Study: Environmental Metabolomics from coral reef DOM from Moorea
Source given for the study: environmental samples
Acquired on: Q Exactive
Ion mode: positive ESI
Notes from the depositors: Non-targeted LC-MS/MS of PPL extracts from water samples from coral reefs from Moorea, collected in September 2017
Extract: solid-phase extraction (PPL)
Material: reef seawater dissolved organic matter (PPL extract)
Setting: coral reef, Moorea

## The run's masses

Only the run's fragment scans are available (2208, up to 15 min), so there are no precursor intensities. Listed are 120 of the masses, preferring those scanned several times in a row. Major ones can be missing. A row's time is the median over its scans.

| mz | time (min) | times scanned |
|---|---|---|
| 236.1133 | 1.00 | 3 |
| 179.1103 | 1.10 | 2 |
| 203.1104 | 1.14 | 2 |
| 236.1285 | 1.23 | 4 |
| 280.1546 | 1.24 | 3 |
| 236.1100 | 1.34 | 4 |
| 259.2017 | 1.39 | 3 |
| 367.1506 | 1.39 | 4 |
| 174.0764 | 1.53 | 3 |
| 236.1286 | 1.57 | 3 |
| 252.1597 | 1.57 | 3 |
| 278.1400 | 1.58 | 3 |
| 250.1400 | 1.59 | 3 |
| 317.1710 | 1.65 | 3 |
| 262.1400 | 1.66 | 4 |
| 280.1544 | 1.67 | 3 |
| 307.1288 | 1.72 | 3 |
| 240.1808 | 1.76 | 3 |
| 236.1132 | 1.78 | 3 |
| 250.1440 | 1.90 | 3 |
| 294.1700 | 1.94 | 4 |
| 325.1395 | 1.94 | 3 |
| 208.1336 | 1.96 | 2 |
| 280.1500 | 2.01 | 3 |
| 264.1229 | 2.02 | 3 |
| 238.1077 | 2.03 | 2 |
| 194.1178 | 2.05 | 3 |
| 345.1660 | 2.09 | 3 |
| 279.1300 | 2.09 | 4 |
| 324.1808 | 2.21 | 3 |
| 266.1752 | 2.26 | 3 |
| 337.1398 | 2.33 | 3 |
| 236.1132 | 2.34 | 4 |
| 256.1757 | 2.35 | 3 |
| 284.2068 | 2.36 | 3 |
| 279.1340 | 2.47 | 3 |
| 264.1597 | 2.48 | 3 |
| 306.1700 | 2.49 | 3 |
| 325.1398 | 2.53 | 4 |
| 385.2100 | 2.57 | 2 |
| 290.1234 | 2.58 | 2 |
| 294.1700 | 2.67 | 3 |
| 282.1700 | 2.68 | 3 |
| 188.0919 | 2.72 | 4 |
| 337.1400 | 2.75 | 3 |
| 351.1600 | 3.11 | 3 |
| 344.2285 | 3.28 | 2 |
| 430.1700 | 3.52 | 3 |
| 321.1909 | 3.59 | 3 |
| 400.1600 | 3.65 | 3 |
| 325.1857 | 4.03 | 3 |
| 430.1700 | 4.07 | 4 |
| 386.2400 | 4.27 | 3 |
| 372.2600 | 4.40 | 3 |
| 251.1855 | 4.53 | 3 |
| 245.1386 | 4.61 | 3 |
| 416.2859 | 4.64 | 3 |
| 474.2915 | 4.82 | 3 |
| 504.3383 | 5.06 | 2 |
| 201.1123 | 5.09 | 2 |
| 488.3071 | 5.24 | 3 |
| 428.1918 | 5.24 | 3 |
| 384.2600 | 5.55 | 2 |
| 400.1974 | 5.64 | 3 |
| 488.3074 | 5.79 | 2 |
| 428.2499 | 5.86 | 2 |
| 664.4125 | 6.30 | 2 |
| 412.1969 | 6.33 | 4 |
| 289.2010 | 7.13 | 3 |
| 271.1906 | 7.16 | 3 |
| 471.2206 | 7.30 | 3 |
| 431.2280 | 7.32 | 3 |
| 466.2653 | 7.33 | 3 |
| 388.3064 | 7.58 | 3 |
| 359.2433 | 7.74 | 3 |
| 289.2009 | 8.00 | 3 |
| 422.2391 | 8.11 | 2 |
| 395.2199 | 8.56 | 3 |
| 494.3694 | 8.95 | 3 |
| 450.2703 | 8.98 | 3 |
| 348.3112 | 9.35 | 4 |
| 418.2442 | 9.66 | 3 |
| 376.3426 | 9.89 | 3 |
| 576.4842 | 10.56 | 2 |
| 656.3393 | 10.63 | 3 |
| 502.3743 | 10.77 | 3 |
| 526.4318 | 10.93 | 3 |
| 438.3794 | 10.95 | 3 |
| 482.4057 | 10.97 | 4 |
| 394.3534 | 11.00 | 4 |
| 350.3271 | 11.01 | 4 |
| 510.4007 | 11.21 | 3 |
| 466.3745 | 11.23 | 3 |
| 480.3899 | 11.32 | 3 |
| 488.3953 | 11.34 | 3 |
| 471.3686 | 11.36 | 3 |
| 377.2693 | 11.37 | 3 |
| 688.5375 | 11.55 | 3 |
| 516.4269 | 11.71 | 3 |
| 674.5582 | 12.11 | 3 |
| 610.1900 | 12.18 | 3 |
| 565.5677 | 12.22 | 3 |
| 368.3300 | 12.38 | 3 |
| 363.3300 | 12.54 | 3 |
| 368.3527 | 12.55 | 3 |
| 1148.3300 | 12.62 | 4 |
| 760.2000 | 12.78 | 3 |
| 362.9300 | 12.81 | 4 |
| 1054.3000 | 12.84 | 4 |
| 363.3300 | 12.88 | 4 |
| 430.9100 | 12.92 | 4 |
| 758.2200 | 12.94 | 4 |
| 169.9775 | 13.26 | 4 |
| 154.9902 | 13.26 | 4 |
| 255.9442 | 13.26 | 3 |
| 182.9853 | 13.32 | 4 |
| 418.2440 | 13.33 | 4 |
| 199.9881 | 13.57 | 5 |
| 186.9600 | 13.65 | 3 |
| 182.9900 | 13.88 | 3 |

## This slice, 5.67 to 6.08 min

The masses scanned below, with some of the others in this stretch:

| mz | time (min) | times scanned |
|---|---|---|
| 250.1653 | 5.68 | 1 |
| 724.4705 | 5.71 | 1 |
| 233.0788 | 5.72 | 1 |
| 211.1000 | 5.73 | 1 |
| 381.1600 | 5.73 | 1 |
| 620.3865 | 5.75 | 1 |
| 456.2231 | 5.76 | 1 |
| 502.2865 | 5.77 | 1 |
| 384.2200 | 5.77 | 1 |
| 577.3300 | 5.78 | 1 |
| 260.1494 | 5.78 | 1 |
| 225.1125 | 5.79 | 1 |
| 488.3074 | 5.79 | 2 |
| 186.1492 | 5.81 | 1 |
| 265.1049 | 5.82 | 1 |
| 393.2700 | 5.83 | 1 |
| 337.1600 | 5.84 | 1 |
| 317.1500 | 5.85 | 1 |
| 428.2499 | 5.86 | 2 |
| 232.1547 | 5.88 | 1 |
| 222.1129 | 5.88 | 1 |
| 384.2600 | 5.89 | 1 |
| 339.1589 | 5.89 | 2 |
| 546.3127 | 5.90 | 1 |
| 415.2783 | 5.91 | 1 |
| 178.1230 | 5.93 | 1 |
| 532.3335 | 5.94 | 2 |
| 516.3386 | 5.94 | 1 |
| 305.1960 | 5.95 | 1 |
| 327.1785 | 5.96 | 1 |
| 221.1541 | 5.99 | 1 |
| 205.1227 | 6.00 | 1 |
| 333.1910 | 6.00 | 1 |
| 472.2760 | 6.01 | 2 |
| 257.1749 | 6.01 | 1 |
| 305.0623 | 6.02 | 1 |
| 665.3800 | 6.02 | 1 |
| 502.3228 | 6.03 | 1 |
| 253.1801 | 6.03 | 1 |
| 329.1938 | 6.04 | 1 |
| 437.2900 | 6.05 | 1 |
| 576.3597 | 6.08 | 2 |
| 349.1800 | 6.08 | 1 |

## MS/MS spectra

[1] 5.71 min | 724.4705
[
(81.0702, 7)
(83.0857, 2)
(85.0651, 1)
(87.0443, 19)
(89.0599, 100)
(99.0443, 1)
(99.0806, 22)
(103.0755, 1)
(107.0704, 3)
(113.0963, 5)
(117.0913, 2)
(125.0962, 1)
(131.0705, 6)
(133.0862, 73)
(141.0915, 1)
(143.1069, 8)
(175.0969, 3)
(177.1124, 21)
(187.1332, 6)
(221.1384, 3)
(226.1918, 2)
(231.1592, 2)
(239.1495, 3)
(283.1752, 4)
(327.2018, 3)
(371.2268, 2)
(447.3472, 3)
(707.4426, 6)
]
C32H70NO16+; most likely C32H66O16 as [M+NH4]+. No structure assigned. Estimated probability 0.80. Likely class: Organooxygen compounds.
Assigned peaks:
- 707.4426: C32H67O16+ loss of NH3
- 187.1332: C10H19O3+
- 177.1124: C8H17O4+
- 143.1069: C8H15O2+
- 133.0862: C6H13O3+
- 131.0705: C6H11O3+
- 113.0963: C7H13O+
- 99.0806: C6H11O+
- 89.0599: C4H9O2+
- 87.0443: C4H7O2+
- 81.0702: C6H9+

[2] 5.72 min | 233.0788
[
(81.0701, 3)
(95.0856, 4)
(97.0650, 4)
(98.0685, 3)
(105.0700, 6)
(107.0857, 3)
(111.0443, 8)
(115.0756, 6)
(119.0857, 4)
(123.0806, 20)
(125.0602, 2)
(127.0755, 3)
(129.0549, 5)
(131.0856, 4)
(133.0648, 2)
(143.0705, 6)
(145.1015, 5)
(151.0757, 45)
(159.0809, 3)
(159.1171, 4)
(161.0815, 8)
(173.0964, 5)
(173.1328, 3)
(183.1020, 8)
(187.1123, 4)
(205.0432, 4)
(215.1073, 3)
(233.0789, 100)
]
C11H14NaO4+; most likely C11H14O4 as [M+Na]+. No structure assigned. Estimated probability 0.77.
Assigned peaks:
- 233.0789: precursor
- 161.0815: C7H13O4+ loss of C4HNa
- 159.0809: C11H11O+
- 151.0757: C9H11O2+ loss of C2H3NaO2
- 143.0705: C7H11O3+ loss of C4H3NaO
- 133.0648: C9H9O+ loss of C2H5NaO3
- 131.0856: C10H11+ loss of CH3NaO4
- 129.0549: C6H9O3+ loss of C5H5NaO
- 127.0755: C7H11O2+ loss of C4H3NaO2
- 125.0602: C7H9O2+ loss of C4H5NaO2
- 123.0806: C8H11O+ loss of C3H3NaO3
- 119.0857: C9H11+ loss of C2H3NaO4
- 115.0756: C6H11O2+ loss of C5H3NaO2
- 111.0443: C6H7O2+ loss of C5H7NaO2
- 107.0857: C8H11+ loss of C3H3NaO4
- 105.0700: C8H9+ loss of C3H5NaO4
- 97.0650: C6H9O+ loss of C5H5NaO3
- 95.0856: C7H11+ loss of C4H3NaO4
- 81.0701: C6H9+ loss of C5H5NaO4

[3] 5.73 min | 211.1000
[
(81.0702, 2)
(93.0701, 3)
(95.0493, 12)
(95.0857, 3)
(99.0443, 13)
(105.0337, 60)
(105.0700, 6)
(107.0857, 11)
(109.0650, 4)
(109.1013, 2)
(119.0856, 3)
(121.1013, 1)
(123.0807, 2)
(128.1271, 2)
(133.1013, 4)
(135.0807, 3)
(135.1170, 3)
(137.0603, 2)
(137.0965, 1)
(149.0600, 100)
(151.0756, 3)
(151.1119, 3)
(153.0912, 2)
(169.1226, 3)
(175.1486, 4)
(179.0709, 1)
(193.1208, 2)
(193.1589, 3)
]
By mass alone: 107.0857 C8H11+, 105.0700 C8H9+. Formula: undetermined. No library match.

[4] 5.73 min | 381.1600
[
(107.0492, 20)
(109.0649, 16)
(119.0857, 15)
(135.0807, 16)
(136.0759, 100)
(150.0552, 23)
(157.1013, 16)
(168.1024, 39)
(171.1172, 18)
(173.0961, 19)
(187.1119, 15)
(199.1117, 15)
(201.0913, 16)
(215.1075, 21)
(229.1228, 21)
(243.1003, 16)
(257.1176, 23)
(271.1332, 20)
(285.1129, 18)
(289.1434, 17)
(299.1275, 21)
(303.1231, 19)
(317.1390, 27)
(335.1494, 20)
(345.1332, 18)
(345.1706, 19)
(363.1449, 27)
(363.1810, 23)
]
Probably not a sample metabolite as such: calcium adduct ion, CaC15H32NO5Cl+. Estimated probability 0.50.

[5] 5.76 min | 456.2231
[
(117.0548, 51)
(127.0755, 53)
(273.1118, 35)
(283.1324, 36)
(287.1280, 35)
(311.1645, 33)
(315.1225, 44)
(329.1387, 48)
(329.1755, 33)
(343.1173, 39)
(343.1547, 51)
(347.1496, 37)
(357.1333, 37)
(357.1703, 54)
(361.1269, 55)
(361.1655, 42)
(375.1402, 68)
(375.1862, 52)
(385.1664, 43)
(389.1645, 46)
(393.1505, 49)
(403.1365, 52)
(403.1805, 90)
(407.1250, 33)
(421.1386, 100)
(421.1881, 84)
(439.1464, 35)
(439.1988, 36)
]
C22H34NO9+; most likely C22H30O9 as [M+NH4]+. No structure assigned.

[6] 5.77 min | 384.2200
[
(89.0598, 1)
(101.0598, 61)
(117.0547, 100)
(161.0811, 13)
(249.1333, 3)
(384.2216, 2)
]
By mass alone: 161.0811 C7H13O4+, 117.0547 C5H9O3+, 101.0598 C5H9O2+. Tentative formulas, best first: C20H34NO4S+ 0.23. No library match.

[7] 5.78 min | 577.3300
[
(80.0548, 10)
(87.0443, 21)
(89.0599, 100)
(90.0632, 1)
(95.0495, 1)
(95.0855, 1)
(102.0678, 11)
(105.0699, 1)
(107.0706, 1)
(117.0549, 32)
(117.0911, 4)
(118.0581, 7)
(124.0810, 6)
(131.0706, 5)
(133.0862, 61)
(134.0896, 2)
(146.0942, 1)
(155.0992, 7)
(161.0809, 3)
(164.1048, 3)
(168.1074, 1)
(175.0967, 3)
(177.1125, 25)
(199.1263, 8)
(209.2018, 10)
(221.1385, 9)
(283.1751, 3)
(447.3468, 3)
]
By mass alone: 133.0862 C6H13O3+, 117.0549 C5H9O3+, 89.0599 C4H9O2+, 87.0443 C4H7O2+. Formula: undetermined. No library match.

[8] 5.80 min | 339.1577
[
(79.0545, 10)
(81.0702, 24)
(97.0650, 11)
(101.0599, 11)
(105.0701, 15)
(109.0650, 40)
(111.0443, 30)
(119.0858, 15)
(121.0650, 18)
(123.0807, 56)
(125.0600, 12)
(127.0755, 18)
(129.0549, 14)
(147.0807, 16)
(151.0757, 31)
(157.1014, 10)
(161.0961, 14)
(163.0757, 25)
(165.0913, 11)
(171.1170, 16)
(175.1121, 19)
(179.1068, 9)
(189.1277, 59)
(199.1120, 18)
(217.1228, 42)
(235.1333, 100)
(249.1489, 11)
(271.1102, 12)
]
By mass alone: 171.1170 C13H15+, 165.0913 C10H13O2+, 157.1014 C12H13+, 151.0757 C9H11O2+, 129.0549 C6H9O3+, 127.0755 C7H11O2+, 125.0600 C7H9O2+, 123.0807 C8H11O+, 121.0650 C8H9O+, 119.0858 C9H11+, 111.0443 C6H7O2+, 109.0650 C7H9O+, 105.0701 C8H9+, 101.0599 C5H9O2+, 97.0650 C6H9O+, 81.0702 C6H9+, 79.0545 C6H7+. Formula: undetermined. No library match.

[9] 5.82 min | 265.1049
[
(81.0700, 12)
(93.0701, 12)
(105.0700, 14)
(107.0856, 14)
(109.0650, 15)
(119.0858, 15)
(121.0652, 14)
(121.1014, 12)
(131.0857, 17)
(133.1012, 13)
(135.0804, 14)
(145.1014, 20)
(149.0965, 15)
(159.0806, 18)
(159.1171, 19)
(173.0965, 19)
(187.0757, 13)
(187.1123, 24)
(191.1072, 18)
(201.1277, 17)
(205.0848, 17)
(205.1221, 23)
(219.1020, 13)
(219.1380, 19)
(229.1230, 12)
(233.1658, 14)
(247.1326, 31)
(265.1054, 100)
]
C12H18NaO5+; most likely C12H18O5 as [M+Na]+. No structure assigned. Estimated probability 0.86.
Assigned peaks:
- 265.1054: precursor
- 191.1072: C12H15O2+
- 187.0757: C12H11O2+
- 173.0965: C12H13O+
- 159.0806: C11H11O+
- 149.0965: C10H13O+ loss of C2H5NaO4
- 145.1014: C11H13+
- 135.0804: C9H11O+ loss of C3H7NaO4
- 133.1012: C10H13+ loss of C2H5NaO5
- 131.0857: C10H11+
- 121.1014: C9H13+ loss of C3H5NaO5
- 121.0652: C8H9O+ loss of C4H9NaO4
- 119.0858: C9H11+ loss of C3H7NaO5
- 109.0650: C7H9O+ loss of C5H9NaO4
- 107.0856: C8H11+ loss of C4H7NaO5
- 105.0700: C8H9+ loss of C4H9NaO5
- 93.0701: C7H9+ loss of C5H9NaO5
- 81.0700: C6H9+ loss of C6H9NaO5

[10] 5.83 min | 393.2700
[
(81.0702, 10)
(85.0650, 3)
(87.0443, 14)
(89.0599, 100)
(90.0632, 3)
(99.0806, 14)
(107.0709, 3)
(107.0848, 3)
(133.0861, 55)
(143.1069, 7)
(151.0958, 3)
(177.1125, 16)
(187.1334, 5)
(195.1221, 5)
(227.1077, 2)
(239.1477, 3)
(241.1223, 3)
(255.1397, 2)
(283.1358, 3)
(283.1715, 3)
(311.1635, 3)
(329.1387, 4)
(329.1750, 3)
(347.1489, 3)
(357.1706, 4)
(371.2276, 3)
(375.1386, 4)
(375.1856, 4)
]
By mass alone: 143.1069 C8H15O2+, 133.0861 C6H13O3+, 99.0806 C6H11O+, 89.0599 C4H9O2+, 87.0443 C4H7O2+, 81.0702 C6H9+. Formula: undetermined. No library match.

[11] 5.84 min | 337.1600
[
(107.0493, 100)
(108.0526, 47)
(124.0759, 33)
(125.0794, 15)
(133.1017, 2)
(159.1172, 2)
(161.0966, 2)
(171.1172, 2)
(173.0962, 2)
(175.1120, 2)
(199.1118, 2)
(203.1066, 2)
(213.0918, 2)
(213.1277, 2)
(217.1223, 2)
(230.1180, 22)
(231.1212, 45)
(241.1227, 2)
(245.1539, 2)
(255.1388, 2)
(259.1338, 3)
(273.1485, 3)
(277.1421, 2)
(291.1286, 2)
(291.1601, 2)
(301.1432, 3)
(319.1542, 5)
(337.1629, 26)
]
By mass alone: 124.0759 C7H10NO+, 107.0493 C7H7O+. Formula: undetermined. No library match.

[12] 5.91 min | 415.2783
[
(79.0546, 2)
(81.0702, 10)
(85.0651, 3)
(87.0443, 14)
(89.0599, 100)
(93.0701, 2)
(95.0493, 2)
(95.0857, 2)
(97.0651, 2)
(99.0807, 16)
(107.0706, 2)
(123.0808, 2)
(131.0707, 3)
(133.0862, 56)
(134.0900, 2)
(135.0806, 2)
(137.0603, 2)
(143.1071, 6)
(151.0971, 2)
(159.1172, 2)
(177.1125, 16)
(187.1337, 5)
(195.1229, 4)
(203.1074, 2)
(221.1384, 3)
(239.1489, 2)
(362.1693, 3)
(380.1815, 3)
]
By mass alone: 143.1071 C8H15O2+, 133.0862 C6H13O3+, 99.0807 C6H11O+, 89.0599 C4H9O2+, 87.0443 C4H7O2+, 81.0702 C6H9+. Formula: undetermined. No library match.

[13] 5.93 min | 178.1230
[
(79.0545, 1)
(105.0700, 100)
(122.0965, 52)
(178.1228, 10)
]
C11H16NO+; most likely C11H15NO as [M+H]+. No structure assigned. Estimated probability 0.84.
Ranked candidates for C11H15NO [M+H]+:
- N-Phenethylpropionamide, CCC(=O)NCCc1ccccc1 (0.31)
- none of these (0.69)
Assigned peaks:
- 178.1228: precursor
- 122.0965: C8H12N+ loss of C3H4O
- 105.0700: C8H9+ loss of C3H7NO

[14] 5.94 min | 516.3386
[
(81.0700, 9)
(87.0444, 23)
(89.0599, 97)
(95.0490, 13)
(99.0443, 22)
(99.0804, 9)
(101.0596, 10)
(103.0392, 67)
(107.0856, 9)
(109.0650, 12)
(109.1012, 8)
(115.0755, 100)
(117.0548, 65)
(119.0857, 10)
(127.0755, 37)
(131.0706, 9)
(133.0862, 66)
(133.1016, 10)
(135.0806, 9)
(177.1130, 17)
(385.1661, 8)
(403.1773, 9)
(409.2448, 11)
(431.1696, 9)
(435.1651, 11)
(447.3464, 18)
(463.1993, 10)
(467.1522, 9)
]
Tentative formulas, best first: C23H50NO11+ 0.51. The first would be C23H46O11 as [M+NH4]+. If C23H50NO11+: assigned ions: 177.1130 C8H17O4+, 135.0806 C9H11O+, 133.1016 C10H13+, 133.0862 C6H13O3+, 131.0706 C6H11O3+, 127.0755 C7H11O2+, 119.0857 C9H11+, 117.0548 C5H9O3+, 115.0755 C6H11O2+, 109.1012 C8H13+, 109.0650 C7H9O+, 107.0856 C8H11+, 103.0392 C4H7O3+, 101.0596 C5H9O2+, 99.0804 C6H11O+, 99.0443 C5H7O2+, 95.0490 C6H7O+, 89.0599 C4H9O2+, 87.0444 C4H7O2+, 81.0700 C6H9+. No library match.

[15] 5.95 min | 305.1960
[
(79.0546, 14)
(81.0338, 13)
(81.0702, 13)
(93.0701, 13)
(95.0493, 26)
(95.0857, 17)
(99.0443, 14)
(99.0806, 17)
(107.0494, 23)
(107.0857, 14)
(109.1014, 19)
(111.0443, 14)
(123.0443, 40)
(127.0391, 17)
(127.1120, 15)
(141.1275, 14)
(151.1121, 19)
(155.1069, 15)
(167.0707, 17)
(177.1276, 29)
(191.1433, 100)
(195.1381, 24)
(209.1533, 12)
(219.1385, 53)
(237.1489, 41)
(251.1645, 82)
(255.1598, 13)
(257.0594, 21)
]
C15H29O6+; most likely C15H28O6 as [M+H]+. No structure assigned. A better scan would help confirm this. Estimated probability 0.90.
Assigned peaks:
- 255.1598: C14H23O4+
- 251.1645: C15H23O3+ loss of 3 H2O
- 237.1489: C14H21O3+
- 219.1385: C14H19O2+
- 209.1533: C13H21O2+
- 195.1381: C12H19O2+
- 191.1433: C13H19O+
- 177.1276: C12H17O+
- 167.0707: C9H11O3+
- 155.1069: C9H15O2+ loss of C6H14O4
- 151.1121: C10H15O+
- 141.1275: C9H17O+ loss of C6H12O5
- 127.1120: C8H15O+ loss of C7H14O5
- 127.0391: C6H7O3+
- 123.0443: C7H7O2+
- 111.0443: C6H7O2+
- 109.1014: C8H13+ loss of C7H16O6
- 107.0857: C8H11+
- 107.0494: C7H7O+
- 99.0806: C6H11O+
- 99.0443: C5H7O2+
- 95.0857: C7H11+
- 95.0493: C6H7O+
- 93.0701: C7H9+
- 81.0702: C6H9+
- 81.0338: C5H5O+
- 79.0546: C6H7+

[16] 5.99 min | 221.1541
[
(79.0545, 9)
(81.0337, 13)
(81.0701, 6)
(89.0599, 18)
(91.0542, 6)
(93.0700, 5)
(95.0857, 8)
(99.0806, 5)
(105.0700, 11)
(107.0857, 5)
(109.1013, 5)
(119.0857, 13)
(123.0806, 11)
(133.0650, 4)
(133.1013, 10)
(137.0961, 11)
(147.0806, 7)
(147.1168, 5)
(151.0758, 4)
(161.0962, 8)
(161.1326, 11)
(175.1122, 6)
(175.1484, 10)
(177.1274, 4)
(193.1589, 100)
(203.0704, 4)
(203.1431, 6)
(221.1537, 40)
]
Composition C14H21O2+; not identified further. Estimated probability 1.00.
Assigned peaks:
- 221.1537: precursor
- 203.1431: C14H19O+ loss of H2O
- 193.1589: C13H21O+ loss of CO
- 175.1484: C13H19+ loss of CH2O2
- 175.1122: C12H15O+ loss of C2H6O
- 161.1326: C12H17+ loss of C2H4O2
- 161.0962: C11H13O+ loss of C3H8O
- 147.1168: C11H15+ loss of C3H6O2
- 147.0806: C10H11O+ loss of C4H10O
- 137.0961: C9H13O+ loss of C5H8O
- 133.1013: C10H13+ loss of C4H8O2
- 133.0650: C9H9O+ loss of C5H12O
- 123.0806: C8H11O+ loss of C6H10O
- 119.0857: C9H11+ loss of C5H10O2
- 109.1013: C8H13+ loss of C6H8O2
- 107.0857: C8H11+ loss of C6H10O2
- 105.0700: C8H9+ loss of C6H12O2
- 99.0806: C6H11O+ loss of C8H10O
- 95.0857: C7H11+ loss of C7H10O2
- 93.0700: C7H9+ loss of C7H12O2
- 91.0542: C7H7+ loss of C7H14O2
- 81.0701: C6H9+ loss of C8H12O2
- 81.0337: C5H5O+ loss of C9H16O
- 79.0545: C6H7+ loss of C8H14O2

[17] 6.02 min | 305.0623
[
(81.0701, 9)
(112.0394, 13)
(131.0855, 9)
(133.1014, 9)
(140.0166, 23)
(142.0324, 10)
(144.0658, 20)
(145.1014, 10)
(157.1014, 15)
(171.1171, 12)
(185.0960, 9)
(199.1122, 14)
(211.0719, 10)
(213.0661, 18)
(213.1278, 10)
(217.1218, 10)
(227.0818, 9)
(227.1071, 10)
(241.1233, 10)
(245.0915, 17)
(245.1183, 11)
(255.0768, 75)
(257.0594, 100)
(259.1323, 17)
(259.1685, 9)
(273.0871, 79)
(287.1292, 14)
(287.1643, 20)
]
Best ion formula, uncertain: C11H17N2O4S2+. A better scan would help confirm this.

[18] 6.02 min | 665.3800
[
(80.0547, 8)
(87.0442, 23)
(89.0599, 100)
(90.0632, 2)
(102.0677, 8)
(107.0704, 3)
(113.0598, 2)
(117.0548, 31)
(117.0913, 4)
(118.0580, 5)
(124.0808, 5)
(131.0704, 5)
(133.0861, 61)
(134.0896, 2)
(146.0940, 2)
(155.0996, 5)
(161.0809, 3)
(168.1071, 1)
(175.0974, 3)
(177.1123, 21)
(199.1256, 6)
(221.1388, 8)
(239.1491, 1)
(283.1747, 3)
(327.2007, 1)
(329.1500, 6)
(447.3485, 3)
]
C28H58NO16+; most likely C28H54O16 as [M+NH4]+. No structure assigned. Estimated probability 0.89. Likely class: Carboxylic acids and derivatives. What was isolated is the M+1 isotope of that ion.

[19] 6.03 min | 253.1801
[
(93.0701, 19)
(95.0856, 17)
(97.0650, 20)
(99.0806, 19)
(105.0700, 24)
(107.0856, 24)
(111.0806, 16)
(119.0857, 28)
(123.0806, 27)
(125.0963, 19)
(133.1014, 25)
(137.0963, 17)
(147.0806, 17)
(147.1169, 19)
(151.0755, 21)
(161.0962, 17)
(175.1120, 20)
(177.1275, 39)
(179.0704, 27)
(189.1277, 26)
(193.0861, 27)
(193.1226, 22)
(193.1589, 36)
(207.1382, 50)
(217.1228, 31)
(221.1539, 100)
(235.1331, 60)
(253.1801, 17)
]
Composition C15H25O3+; not identified further. Estimated probability 1.00.
Assigned peaks:
- 253.1801: precursor
- 221.1539: C14H21O2+ loss of CH4O
- 207.1382: C13H19O2+ loss of C2H6O
- 193.1589: C13H21O+ loss of C2H4O2
- 193.1226: C12H17O2+ loss of C3H8O
- 189.1277: C13H17O+
- 177.1275: C12H17O+ loss of C3H8O2
- 175.1120: C12H15O+
- 151.0755: C9H11O2+ loss of C6H14O
- 147.1169: C11H15+ loss of C4H10O3
- 137.0963: C9H13O+ loss of C6H12O2
- 133.1014: C10H13+ loss of C5H12O3
- 125.0963: C8H13O+ loss of C7H12O2
- 123.0806: C8H11O+ loss of C7H14O2
- 119.0857: C9H11+ loss of C6H14O3
- 111.0806: C7H11O+ loss of C8H14O2
- 107.0856: C8H11+ loss of C7H14O3
- 105.0700: C8H9+ loss of C7H16O3
- 99.0806: C6H11O+ loss of C9H14O2
- 97.0650: C6H9O+ loss of C9H16O2
- 95.0856: C7H11+ loss of C8H14O3
- 93.0701: C7H9+ loss of C8H16O3

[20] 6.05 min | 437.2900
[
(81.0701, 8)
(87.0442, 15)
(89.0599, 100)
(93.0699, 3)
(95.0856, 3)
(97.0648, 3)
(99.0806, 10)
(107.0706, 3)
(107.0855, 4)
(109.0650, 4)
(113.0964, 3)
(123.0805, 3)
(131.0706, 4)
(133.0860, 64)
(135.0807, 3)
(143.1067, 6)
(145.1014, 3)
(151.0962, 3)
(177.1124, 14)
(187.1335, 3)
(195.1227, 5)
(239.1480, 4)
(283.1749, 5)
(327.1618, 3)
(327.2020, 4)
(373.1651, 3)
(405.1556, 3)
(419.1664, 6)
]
Best ion formula, uncertain: C25H41O6+. A better scan would help confirm this. Estimated probability 0.89.
Assigned peaks:
- 195.1227: C8H19O5+
- 143.1067: C8H15O2+
- 131.0706: C6H11O3+
- 109.0650: C7H9O+
- 99.0806: C6H11O+
- 87.0442: C4H7O2+
- 81.0701: C6H9+

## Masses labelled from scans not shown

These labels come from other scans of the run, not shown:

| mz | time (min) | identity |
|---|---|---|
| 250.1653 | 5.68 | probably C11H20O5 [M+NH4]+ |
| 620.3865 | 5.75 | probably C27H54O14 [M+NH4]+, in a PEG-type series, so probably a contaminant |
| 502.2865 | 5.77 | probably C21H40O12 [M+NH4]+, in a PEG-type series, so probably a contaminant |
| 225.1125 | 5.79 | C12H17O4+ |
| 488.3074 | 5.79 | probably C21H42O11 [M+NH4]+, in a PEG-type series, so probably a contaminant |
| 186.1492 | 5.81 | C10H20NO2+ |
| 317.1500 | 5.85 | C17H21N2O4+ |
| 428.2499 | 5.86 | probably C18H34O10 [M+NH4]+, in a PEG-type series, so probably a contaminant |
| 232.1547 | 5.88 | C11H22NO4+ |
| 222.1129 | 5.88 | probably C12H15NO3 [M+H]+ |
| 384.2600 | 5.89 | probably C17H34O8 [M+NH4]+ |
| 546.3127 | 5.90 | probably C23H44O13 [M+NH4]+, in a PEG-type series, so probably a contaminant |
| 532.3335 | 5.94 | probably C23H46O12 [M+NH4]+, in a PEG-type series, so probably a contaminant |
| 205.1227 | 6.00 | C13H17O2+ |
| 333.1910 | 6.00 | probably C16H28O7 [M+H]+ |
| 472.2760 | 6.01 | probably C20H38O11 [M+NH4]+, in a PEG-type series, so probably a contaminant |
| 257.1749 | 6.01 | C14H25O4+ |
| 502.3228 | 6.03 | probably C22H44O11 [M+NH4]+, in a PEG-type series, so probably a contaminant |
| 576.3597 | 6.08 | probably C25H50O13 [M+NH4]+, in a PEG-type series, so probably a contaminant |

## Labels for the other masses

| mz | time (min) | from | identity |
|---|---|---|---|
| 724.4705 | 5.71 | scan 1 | probably C32H66O16 [M+NH4]+, in a PEG-type series, so probably a contaminant |
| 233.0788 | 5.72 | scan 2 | probably C11H14O4 [M+Na]+ |
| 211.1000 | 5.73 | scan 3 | no label |
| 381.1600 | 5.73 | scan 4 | probably a calcium adduct ion |
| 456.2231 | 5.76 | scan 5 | probably C22H30O9 [M+NH4]+ |
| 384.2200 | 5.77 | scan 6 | no label |
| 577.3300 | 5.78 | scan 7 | no label |
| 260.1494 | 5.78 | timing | probably [M+NH4]+ of the molecule that gives 265.1049 (C12H18O5) |
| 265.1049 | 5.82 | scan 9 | probably C12H18O5 [M+Na]+ |
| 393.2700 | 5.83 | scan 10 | no label |
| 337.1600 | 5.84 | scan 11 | no label |
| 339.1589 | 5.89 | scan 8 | no label |
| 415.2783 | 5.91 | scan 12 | no label |
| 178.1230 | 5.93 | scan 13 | probably C11H15NO [M+H]+ |
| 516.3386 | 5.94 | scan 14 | no label |
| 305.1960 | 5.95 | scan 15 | probably C15H28O6 [M+H]+ |
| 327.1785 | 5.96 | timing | probably [M+Na]+ of the molecule that gives 305.1960 (C15H28O6) |
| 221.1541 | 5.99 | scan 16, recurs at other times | C14H21O2+ (perhaps background, or a peak's tail) |
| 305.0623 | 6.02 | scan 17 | tentatively C11H17N2O4S2+ |
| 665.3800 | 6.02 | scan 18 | perhaps an isotope peak of C28H58NO16+ |
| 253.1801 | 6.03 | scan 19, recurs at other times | C15H25O3+ (perhaps background, or a peak's tail) |
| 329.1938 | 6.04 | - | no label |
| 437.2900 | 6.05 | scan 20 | tentatively C25H41O6+ |
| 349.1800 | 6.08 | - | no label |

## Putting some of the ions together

- At 5.82 min, 2 masses probably come from one molecule, C12H18O5: 265.1049 [M+Na]+ and 260.1494 [M+NH4]+.
- At 5.95 min, 2 masses probably come from one molecule, C15H28O6: 305.1960 [M+H]+ and 327.1785 [M+Na]+.